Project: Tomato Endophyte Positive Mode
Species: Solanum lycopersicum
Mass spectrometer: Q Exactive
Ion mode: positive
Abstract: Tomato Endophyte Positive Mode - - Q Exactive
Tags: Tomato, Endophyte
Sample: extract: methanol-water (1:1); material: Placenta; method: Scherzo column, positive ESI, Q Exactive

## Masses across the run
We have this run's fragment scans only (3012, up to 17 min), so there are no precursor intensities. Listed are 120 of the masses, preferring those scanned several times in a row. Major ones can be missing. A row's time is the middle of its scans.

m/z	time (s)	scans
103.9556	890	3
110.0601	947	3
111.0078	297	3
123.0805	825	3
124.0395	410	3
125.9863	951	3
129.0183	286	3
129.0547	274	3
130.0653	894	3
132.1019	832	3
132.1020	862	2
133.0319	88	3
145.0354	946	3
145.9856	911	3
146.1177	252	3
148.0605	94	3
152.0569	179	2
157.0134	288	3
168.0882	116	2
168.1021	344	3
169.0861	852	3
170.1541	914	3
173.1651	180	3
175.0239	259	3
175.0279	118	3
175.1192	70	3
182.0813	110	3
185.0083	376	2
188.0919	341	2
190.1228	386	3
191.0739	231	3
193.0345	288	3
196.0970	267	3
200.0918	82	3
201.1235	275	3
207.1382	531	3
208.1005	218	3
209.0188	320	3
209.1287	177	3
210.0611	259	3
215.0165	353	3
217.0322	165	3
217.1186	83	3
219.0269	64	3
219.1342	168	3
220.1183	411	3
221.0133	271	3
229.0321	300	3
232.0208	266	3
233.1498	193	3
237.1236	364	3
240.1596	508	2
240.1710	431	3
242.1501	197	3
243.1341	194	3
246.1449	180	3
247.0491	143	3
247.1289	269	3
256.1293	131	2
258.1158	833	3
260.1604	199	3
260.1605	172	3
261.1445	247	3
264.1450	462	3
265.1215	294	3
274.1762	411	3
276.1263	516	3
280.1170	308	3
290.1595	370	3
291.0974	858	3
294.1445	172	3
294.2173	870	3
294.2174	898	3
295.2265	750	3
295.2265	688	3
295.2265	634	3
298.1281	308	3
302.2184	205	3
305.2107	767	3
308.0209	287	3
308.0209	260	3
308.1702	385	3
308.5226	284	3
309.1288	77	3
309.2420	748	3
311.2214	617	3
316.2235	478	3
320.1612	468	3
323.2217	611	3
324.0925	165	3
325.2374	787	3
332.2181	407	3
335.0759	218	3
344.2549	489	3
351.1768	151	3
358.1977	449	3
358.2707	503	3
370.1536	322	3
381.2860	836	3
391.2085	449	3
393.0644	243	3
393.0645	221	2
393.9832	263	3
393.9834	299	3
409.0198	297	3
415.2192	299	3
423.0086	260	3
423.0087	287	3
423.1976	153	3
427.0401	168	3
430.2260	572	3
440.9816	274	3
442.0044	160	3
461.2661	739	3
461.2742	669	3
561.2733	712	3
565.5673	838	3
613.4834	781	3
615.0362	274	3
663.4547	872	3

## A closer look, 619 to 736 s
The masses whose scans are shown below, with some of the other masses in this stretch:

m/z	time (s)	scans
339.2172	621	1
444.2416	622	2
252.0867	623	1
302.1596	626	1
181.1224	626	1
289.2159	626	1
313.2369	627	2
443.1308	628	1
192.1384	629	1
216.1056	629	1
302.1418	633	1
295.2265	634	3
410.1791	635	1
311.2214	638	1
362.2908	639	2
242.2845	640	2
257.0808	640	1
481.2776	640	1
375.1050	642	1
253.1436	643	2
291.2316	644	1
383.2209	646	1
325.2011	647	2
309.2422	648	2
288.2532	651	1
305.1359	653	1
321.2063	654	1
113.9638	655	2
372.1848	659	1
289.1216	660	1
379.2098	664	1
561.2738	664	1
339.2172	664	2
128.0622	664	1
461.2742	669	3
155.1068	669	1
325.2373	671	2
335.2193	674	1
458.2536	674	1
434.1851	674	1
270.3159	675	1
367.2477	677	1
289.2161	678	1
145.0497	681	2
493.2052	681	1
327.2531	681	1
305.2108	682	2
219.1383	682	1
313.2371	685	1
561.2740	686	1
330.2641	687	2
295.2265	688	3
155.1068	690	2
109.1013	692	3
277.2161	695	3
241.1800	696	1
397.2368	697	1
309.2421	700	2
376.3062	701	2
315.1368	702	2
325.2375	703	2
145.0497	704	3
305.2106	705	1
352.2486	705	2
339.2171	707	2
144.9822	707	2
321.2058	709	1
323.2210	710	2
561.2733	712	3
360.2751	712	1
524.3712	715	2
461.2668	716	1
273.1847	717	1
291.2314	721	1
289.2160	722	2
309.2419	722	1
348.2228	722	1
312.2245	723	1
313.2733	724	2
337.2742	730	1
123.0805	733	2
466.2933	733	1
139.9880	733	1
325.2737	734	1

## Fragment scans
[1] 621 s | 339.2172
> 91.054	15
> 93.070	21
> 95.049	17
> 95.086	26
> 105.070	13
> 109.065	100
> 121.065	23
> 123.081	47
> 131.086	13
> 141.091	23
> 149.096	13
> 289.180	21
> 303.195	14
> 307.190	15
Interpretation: Composition C19H31O5+; not identified further. Confidence 1.00.
Fragment ions:
  m/z 91.054 C7H7+
  m/z 93.070 C7H9+
  m/z 95.049 C6H7O+
  m/z 95.086 C7H11+
  m/z 105.070 C8H9+
  m/z 109.065 C7H9O+
  m/z 121.065 C8H9O+
  m/z 123.081 C8H11O+
  m/z 131.086 C10H11+
  m/z 141.091 C8H13O2+
  m/z 149.096 C10H13O+
  m/z 289.180 C18H25O3+
  m/z 303.195 C19H27O3+
  m/z 307.190 C18H27O4+

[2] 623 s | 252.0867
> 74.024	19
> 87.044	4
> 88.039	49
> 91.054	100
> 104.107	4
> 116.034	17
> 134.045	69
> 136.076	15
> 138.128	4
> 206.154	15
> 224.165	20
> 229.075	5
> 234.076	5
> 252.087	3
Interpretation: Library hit: Phenylacetylaspartic acid; C12H13NO5; [M+H]+; C(C(=O)NC(CC(=O)O)C(=O)O)c1ccccc1. Regioisomers cannot be ruled out by MS2. (Carboxylic acids and derivatives).
Fragment ions:
  m/z 74.024 C2H4NO2+
  m/z 88.039 C3H6NO2+
  m/z 91.054 C7H7+ benzyl/tropylium
  m/z 116.034 C4H6NO3+
  m/z 134.045 C4H8NO4+ (piece *NC(CC(=O)O)C(=O)O)
  m/z 136.076 C8H10NO+ (piece *NC(=O)Cc1ccccc1)
  m/z 234.076 C12H12NO4+
  m/z 252.087 C12H14NO5+ precursor

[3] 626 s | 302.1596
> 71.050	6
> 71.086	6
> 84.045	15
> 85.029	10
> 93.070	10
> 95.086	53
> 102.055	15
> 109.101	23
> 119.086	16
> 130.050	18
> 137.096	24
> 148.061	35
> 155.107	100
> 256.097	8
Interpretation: Ion C14H24NO6+, likely [M+H]+ of C14H23NO6; structure open. Confidence 0.92. Class: Carboxylic acids and derivatives.
Fragment ions:
  m/z 71.050 C4H7O+
  m/z 71.086 C5H11+
  m/z 84.045 C4H6NO+
  m/z 85.029 C4H5O2+
  m/z 93.070 C7H9+
  m/z 95.086 C7H11+
  m/z 102.055 C4H8NO2+
  m/z 109.101 C8H13+
  m/z 119.086 C9H11+
  m/z 130.050 C5H8NO3+
  m/z 137.096 C9H13O+
  m/z 148.061 C5H10NO4+
  m/z 155.107 C9H15O2+

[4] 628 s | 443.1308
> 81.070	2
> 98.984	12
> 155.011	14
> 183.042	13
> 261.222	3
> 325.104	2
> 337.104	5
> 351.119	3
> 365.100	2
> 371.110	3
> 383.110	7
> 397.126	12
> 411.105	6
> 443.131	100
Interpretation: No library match. Formula candidates: C21H24NaO9+, score 0.35. Neutral losses: CH4O to 411.105, CH2O2 to 397.126, C2H4O2 to 383.110. Low-mass fragments fit 81.070 C6H9+.

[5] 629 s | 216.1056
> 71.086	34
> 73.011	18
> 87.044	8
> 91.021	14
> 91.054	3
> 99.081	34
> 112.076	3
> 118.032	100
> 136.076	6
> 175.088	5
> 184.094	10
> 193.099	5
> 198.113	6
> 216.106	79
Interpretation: Ion C10H18NO2S+, likely [M+H]+ of C10H17NO2S; structure open. Confidence 0.86.
Fragment ions:
  m/z 71.086 C5H11+
  m/z 73.011 C3H5S+
  m/z 87.044 C4H7O2+
  m/z 91.021 C3H7OS+
  m/z 99.081 C6H11O+
  m/z 118.032 C4H8NOS+
  m/z 136.076 C8H10NO+
  m/z 216.106 C10H18NO2S+ precursor

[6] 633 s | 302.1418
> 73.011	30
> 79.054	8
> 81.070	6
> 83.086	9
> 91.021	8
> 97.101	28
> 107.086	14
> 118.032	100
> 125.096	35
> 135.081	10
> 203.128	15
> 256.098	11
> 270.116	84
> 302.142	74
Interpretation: Ion C14H24NO4S+, likely [M+H]+ of C14H23NO4S; structure open. Confidence 0.76.
Fragment ions:
  m/z 73.011 C3H5S+
  m/z 79.054 C6H7+
  m/z 81.070 C6H9+
  m/z 83.086 C6H11+
  m/z 91.021 C3H7OS+
  m/z 97.101 C7H13+
  m/z 107.086 C8H11+
  m/z 118.032 C4H8NOS+
  m/z 125.096 C8H13O+
  m/z 135.081 C9H11O+
  m/z 203.128 C10H19O4+
  m/z 270.116 C13H20NO3S+
  m/z 302.142 C14H24NO4S+ precursor

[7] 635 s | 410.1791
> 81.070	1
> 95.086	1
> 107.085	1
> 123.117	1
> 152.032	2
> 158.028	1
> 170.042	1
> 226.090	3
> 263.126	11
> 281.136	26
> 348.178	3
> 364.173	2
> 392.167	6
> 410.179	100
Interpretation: Ion C18H29NNaO8+, likely [M+Na]+ of C18H29NO8; structure open. Confidence 0.95.
Fragment ions:
  m/z 152.032 C5H7NNaO3+
  m/z 170.042 C5H9NNaO4+
  m/z 263.126 C13H20NaO4+
  m/z 281.136 C13H22NaO5+
  m/z 348.178 C17H27NNaO5+
  m/z 364.173 C17H27NNaO6+
  m/z 392.167 C18H27NNaO7+
  m/z 410.179 C18H29NNaO8+ precursor

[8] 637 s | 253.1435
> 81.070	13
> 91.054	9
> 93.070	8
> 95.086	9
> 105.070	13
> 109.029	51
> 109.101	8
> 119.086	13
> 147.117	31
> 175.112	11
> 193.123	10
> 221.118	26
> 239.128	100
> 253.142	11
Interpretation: Ion C14H21O4+, likely [M+H]+ of C14H20O4; structure open. Confidence 0.95.
Fragment ions:
  m/z 81.070 C6H9+
  m/z 91.054 C7H7+
  m/z 93.070 C7H9+
  m/z 95.086 C7H11+
  m/z 105.070 C8H9+
  m/z 109.029 C6H5O2+
  m/z 109.101 C8H13+
  m/z 119.086 C9H11+
  m/z 147.117 C11H15+
  m/z 175.112 C12H15O+
  m/z 193.123 C12H17O2+
  m/z 221.118 C13H17O3+
  m/z 239.128 C13H19O4+
  m/z 253.142 C14H21O4+ precursor
Chance of each structure for C14H20O4 [M+H]+:
  methyl 8-(5-formylfuran-2-yl)octanoate, COC(=O)CCCCCCCc1ccc(C=O)o1, p=26%
  other, p=74%

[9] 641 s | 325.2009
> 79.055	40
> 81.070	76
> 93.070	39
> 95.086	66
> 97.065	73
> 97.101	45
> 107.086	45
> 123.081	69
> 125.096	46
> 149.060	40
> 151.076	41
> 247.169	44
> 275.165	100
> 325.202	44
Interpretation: Ion C18H29O5+, likely [M+H]+ of C18H28O5; structure open. Confidence 0.82.
Fragment ions:
  m/z 79.055 C6H7+
  m/z 81.070 C6H9+
  m/z 93.070 C7H9+
  m/z 95.086 C7H11+
  m/z 97.065 C6H9O+
  m/z 97.101 C7H13+
  m/z 107.086 C8H11+
  m/z 123.081 C8H11O+
  m/z 125.096 C8H13O+
  m/z 149.060 C9H9O2+
  m/z 151.076 C9H11O2+
  m/z 247.169 C16H23O2+
  m/z 275.165 C17H23O3+
  m/z 325.202 C18H29O5+ precursor

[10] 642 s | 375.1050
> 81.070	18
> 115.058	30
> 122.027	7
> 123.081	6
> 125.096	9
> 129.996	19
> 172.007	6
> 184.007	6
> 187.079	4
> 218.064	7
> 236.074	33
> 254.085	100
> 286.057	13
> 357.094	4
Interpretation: Best ion formula, uncertain: C15H23N2O5S2+. Confidence 0.67.
Fragment ions:
  m/z 81.070 C6H9+
  m/z 115.058 C6H11S+
  m/z 122.027 C3H8NO2S+
  m/z 123.081 C8H11O+
  m/z 125.096 C8H13O+
  m/z 129.996 C4H4NO2S+
  m/z 172.007 C6H6NO3S+
  m/z 184.007 C7H6NO3S+
  m/z 187.079 C9H15O2S+
  m/z 218.064 C12H12NOS+
  m/z 236.074 C12H14NO2S+
  m/z 254.085 C12H16NO3S+
  m/z 286.057 C12H16NO3S2+
  m/z 357.094 C15H21N2O4S2+

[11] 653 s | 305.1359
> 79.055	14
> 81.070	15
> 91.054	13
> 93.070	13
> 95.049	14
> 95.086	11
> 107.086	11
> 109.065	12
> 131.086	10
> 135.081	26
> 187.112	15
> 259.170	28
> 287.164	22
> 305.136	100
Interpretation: Composition C15H22NaO5+; not identified further. This ion alone may not settle the call. Confidence 0.97.
Fragment ions:
  m/z 79.055 C6H7+
  m/z 81.070 C6H9+
  m/z 91.054 C7H7+
  m/z 93.070 C7H9+
  m/z 95.049 C6H7O+
  m/z 95.086 C7H11+
  m/z 107.086 C8H11+
  m/z 109.065 C7H9O+
  m/z 131.086 C10H11+
  m/z 135.081 C9H11O+
  m/z 187.112 C13H15O+
  m/z 305.136 C15H22NaO5+ precursor

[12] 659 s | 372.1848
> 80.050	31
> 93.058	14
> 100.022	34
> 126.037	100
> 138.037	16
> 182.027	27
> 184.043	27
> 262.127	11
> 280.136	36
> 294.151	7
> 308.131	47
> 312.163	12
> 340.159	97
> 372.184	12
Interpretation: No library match. Formula candidates: C18H30NO5S+, score 0.43. Neutral losses: CH4O to 340.159. Low-mass fragments fit 80.050 C5H6N+.

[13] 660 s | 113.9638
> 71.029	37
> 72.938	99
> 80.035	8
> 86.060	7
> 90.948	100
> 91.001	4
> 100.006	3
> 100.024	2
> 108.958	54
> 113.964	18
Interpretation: Probably not a sample metabolite as such: iron adduct ion, FeC2H4NO+. Confidence 0.97.

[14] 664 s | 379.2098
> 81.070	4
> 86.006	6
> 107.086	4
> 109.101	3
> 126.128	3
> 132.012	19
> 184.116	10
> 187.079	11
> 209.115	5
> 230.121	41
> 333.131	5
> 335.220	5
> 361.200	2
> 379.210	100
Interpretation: Best ion formula, uncertain: C19H32NaO6+. This ion alone may not settle the call.

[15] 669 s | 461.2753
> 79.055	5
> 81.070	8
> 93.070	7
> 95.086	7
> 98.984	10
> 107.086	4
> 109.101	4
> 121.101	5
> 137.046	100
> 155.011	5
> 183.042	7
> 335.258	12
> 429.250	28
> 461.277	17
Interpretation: Best ion formula, uncertain: C23H41O9+. This ion alone may not settle the call. Much of the strong signal is not assigned to this ion.

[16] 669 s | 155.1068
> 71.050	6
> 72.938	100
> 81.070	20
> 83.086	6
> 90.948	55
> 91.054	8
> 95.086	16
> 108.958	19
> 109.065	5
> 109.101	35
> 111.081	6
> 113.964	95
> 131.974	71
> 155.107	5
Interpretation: Ion C9H15O2+, likely [M+H]+ of C9H14O2; structure open. Much of the strong signal is not assigned to this ion.

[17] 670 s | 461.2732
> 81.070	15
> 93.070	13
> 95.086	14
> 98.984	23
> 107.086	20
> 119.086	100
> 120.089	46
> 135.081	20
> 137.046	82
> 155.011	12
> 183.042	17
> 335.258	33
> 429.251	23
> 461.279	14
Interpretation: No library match. No confident formula. Low-mass fragments fit 137.046 C5H5N4O+, 135.081 C9H11O+, 119.086 C9H11+, 107.086 C8H11+, 95.086 C7H11+, 93.070 C7H9+, 81.070 C6H9+.

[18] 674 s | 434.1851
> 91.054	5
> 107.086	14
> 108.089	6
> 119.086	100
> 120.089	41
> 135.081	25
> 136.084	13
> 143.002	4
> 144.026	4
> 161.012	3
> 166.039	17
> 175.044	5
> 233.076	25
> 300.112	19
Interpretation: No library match. No confident formula. Low-mass fragments fit 135.081 C9H11O+, 119.086 C9H11+, 107.086 C8H11+, 91.054 C7H7+.

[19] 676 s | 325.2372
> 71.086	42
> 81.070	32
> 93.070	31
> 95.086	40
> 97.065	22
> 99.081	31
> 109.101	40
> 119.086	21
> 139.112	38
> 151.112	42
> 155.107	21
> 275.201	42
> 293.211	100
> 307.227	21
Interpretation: Tentatively the lipid FA 18:3;O2 methyl ester (C19H32O4, [M+H]+). Confidence 0.53.
Fragment ions:
  m/z 71.086 C5H11+
  m/z 81.070 C6H9+
  m/z 93.070 C7H9+
  m/z 95.086 C7H11+
  m/z 97.065 C6H9O+
  m/z 99.081 C6H11O+
  m/z 109.101 C8H13+
  m/z 119.086 C9H11+
  m/z 139.112 C9H15O+
  m/z 151.112 C10H15O+
  m/z 155.107 C9H15O2+
  m/z 275.201 C18H27O2+
  m/z 293.211 C18H29O3+
  m/z 307.227 C19H31O3+

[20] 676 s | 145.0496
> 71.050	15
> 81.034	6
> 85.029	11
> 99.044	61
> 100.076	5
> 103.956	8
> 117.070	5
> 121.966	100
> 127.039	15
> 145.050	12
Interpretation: Composition C6H9O4+; not identified further. Confidence 1.00.
Fragment ions:
  m/z 71.050 C4H7O+
  m/z 81.034 C5H5O+
  m/z 85.029 C4H5O2+
  m/z 99.044 C5H7O2+
  m/z 127.039 C6H7O3+
  m/z 145.050 C6H9O4+ precursor

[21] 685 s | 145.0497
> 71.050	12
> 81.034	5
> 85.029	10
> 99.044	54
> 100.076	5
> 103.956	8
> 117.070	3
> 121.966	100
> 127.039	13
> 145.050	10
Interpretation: Composition C6H9O4+; not identified further. Much of the strong signal is not assigned to this ion.

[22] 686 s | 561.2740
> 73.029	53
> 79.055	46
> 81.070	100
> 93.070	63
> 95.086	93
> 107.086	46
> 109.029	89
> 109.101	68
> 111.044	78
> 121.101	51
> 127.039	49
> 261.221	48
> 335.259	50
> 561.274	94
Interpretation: Best ion formula, uncertain: C27H45O10S+. Confidence 0.76.
Fragment ions:
  m/z 73.029 C3H5O2+
  m/z 79.055 C6H7+
  m/z 81.070 C6H9+
  m/z 93.070 C7H9+
  m/z 95.086 C7H11+
  m/z 107.086 C8H11+
  m/z 109.029 C6H5O2+
  m/z 109.101 C8H13+
  m/z 111.044 C6H7O2+
  m/z 121.101 C9H13+
  m/z 127.039 C6H7O3+
  m/z 261.221 C18H29O+
  m/z 335.259 C21H35O3+
  m/z 561.274 C27H45O10S+ precursor

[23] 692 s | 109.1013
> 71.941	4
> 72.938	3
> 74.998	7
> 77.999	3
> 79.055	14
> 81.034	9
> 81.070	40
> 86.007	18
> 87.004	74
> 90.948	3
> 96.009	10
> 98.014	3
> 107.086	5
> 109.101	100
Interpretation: Composition C8H13+; not identified further.

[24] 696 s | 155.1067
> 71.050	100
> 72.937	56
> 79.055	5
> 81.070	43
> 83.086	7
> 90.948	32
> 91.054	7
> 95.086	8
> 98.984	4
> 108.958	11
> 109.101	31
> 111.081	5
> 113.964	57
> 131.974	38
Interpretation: Ion C9H15O2+, likely [M+H]+ of C9H14O2; structure open. Much of the strong signal is not assigned to this ion.

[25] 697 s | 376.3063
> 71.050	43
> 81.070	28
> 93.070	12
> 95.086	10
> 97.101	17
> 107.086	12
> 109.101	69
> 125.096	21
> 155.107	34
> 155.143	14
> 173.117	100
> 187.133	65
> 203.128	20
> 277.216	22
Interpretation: Ion C20H42NO5+, likely [M+NH4]+ of C20H38O5; structure open. Confidence 0.88. Class: Fatty Acyls.
Fragment ions:
  m/z 71.050 C4H7O+
  m/z 81.070 C6H9+
  m/z 93.070 C7H9+
  m/z 95.086 C7H11+
  m/z 97.101 C7H13+
  m/z 107.086 C8H11+
  m/z 109.101 C8H13+
  m/z 125.096 C8H13O+
  m/z 155.107 C9H15O2+
  m/z 155.143 C10H19O+
  m/z 173.117 C9H17O3+
  m/z 187.133 C10H19O3+
  m/z 203.128 C10H19O4+
  m/z 277.216 C18H29O2+

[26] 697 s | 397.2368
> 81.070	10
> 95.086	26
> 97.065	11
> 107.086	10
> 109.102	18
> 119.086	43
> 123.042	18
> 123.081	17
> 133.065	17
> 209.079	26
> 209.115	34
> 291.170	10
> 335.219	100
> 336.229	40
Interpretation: Appears at about the same time as scan 25, and the two masses fit one molecule, C20H38O5, as [M+NH4]+ there and [M+K]+ here. From this scan alone: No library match. No confident formula. Low-mass fragments fit 123.081 C8H11O+, 119.086 C9H11+, 109.102 C8H13+, 107.086 C8H11+, 97.065 C6H9O+, 95.086 C7H11+, 81.070 C6H9+.

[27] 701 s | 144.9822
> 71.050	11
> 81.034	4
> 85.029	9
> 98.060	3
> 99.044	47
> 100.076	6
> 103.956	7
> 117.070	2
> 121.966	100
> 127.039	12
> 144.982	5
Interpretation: Reads as inorganic or metal-containing ion. This scan alone may not settle the call. Confidence 0.78.

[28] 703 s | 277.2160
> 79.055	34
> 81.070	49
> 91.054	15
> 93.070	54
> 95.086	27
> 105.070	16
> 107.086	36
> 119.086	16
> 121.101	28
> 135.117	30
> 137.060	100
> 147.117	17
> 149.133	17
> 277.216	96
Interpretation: Composition C18H29O2+; not identified further. Confidence 0.98. Class: Fatty Acyls. This scan alone may not settle the call.
Fragment ions:
  m/z 79.055 C6H7+
  m/z 81.070 C6H9+
  m/z 91.054 C7H7+
  m/z 93.070 C7H9+
  m/z 95.086 C7H11+
  m/z 105.070 C8H9+
  m/z 107.086 C8H11+
  m/z 119.086 C9H11+
  m/z 121.101 C9H13+
  m/z 135.117 C10H15+
  m/z 137.060 C8H9O2+
  m/z 147.117 C11H15+
  m/z 149.133 C11H17+
  m/z 277.216 C18H29O2+ precursor

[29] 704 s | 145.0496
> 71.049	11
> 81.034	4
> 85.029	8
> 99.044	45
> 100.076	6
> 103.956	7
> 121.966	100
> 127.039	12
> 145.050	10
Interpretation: Composition C6H9O4+; not identified further. Much of the strong signal is not assigned to this ion.

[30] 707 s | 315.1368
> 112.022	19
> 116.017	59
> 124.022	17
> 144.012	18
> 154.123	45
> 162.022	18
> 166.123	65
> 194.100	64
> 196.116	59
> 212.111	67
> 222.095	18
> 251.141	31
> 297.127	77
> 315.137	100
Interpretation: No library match. Formula candidates: C14H23N2O4S+, score 0.80. Top candidate: [M+H]+ of C14H22N2O4S. Under C14H23N2O4S+: fragment formulas: 297.127 C14H21N2O3S+, 222.095 C12H16NOS+, 212.111 C11H18NOS+, 196.116 C11H18NS+, 194.100 C11H16NS+, 166.123 C10H16NO+, 162.022 C5H8NO3S+, 154.123 C9H16NO+, 144.012 C5H6NO2S+, 124.022 C6H6NS+, 116.017 C4H6NOS+, 112.022 C5H6NS+. Neutral losses: H2O to 297.127.

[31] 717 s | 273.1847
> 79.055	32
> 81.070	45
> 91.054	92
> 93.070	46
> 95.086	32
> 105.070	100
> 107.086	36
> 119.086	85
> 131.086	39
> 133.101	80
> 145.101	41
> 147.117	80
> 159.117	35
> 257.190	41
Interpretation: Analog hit: FA 18:4;O | [M+H-H2O]+ | delta -2.0157 | -H2. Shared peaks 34, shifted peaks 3. Ion formula C18H25O2+. Treat the relationship as a lead only.
Fragment ions:
  m/z 79.055 C6H7+
  m/z 81.070 C6H9+
  m/z 91.054 C7H7+
  m/z 93.070 C7H9+
  m/z 95.086 C7H11+
  m/z 105.070 C8H9+
  m/z 107.086 C8H11+
  m/z 119.086 C9H11+
  m/z 131.086 C10H11+
  m/z 133.101 C10H13+
  m/z 145.101 C11H13+
  m/z 147.117 C11H15+
  m/z 159.117 C12H15+

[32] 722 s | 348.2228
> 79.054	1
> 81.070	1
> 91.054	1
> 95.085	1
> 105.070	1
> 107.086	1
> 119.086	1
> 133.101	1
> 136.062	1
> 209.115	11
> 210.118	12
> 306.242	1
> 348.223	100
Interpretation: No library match. No confident formula. Low-mass fragments fit 136.062 C5H6N5+, 133.101 C10H13+, 119.086 C9H11+, 107.086 C8H11+, 105.070 C8H9+, 95.085 C7H11+, 91.054 C7H7+, 81.070 C6H9+, 79.054 C6H7+.

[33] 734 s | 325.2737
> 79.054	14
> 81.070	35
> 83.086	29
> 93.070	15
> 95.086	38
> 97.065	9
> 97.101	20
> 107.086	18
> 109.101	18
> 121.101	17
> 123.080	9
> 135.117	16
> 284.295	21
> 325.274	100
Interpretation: Composition C20H37O3+; not identified further. Confidence 0.99.
Fragment ions:
  m/z 79.054 C6H7+
  m/z 81.070 C6H9+
  m/z 83.086 C6H11+
  m/z 93.070 C7H9+
  m/z 95.086 C7H11+
  m/z 97.065 C6H9O+
  m/z 97.101 C7H13+
  m/z 107.086 C8H11+
  m/z 109.101 C8H13+
  m/z 121.101 C9H13+
  m/z 123.080 C8H11O+
  m/z 135.117 C10H15+
  m/z 325.274 C20H37O3+ precursor

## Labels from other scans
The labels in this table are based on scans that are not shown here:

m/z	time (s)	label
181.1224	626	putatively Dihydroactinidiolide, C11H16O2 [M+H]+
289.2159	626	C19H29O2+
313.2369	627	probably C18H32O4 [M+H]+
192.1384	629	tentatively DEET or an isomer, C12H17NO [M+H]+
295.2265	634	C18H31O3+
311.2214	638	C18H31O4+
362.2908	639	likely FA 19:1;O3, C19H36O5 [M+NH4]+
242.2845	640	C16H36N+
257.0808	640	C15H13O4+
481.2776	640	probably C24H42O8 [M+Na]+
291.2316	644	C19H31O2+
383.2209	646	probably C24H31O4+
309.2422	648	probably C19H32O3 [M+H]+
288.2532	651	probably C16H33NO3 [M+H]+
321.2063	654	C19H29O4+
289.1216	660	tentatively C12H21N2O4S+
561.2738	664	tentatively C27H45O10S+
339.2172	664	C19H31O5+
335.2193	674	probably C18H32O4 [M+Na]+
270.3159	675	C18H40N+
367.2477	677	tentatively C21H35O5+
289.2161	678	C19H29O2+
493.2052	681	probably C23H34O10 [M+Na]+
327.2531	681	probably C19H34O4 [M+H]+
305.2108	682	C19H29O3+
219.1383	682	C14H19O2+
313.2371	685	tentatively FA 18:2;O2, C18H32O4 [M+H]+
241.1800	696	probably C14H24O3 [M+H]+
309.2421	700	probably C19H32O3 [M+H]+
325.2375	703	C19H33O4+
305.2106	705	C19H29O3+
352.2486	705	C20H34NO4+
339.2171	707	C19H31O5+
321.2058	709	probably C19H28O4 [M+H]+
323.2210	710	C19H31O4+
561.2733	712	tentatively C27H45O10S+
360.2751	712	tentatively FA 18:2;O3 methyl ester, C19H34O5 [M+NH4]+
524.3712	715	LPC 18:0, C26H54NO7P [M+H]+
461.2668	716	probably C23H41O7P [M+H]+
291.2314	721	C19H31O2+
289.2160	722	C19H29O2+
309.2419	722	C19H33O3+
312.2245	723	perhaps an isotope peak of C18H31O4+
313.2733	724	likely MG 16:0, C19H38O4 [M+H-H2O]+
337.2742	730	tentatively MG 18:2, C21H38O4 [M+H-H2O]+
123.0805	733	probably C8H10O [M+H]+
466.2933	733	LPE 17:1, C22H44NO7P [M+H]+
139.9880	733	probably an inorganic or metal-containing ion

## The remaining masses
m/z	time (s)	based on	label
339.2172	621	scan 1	C19H31O5+
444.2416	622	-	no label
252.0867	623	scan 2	putatively Phenylacetylaspartic acid, C12H13NO5 [M+H]+
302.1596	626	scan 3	probably C14H23NO6 [M+H]+
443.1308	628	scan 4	no label
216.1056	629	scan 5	probably C10H17NO2S [M+H]+
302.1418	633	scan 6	probably C14H23NO4S [M+H]+
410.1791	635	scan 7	probably C18H29NO8 [M+Na]+
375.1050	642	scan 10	tentatively C15H23N2O5S2+
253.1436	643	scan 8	probably C14H20O4 [M+H]+
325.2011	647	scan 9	probably C18H28O5 [M+H]+
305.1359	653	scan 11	probably C15H22NaO5+
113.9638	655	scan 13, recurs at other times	probably an iron adduct ion (perhaps background, or a peak's tail)
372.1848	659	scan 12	no label
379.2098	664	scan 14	tentatively C19H32NaO6+
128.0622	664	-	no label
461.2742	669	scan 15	tentatively C23H41O9+ (the spectrum may be mixed)
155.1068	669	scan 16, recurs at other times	probably C9H14O2 [M+H]+ (the spectrum may be mixed) (perhaps background, or a peak's tail)
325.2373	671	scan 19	tentatively FA 18:3;O2 methyl ester, C19H32O4 [M+H]+
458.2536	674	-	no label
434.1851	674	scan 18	no label
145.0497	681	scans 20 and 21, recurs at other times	C6H9O4+ (perhaps background, or a peak's tail)
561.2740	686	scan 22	tentatively C27H45O10S+
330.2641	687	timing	probably [M+NH4]+ of the molecule that gives 313.2371 (tentatively FA 18:2;O2)
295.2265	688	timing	probably [M+H-H2O]+ of the molecule that gives 313.2371 (tentatively FA 18:2;O2)
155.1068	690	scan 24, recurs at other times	probably C9H14O2 [M+H]+ (the spectrum may be mixed) (perhaps background, or a peak's tail)
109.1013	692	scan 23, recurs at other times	probably C8H13+ (perhaps background, or a peak's tail)
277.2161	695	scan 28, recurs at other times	probably C18H29O2+ (perhaps background, or a peak's tail)
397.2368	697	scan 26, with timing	probably [M+K]+ of the molecule that gives 376.3062 (C20H38O5)
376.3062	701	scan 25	probably C20H38O5 [M+NH4]+
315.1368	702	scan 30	no label
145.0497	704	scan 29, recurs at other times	probably C6H9O4+ (the spectrum may be mixed) (perhaps background, or a peak's tail)
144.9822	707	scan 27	probably an inorganic or metal-containing ion
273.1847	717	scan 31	C18H25O2+
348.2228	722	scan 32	no label
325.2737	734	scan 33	C20H37O3+

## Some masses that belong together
- At 685 s, 3 masses probably come from one molecule, tentatively FA 18:2;O2 (C18H32O4): 313.2371 [M+H]+, 330.2641 [M+NH4]+ and 295.2265 [M+H-H2O]+.
- At 701 s, 2 masses probably come from one molecule, C20H38O5: 376.3062 [M+NH4]+ and 397.2368 [M+K]+.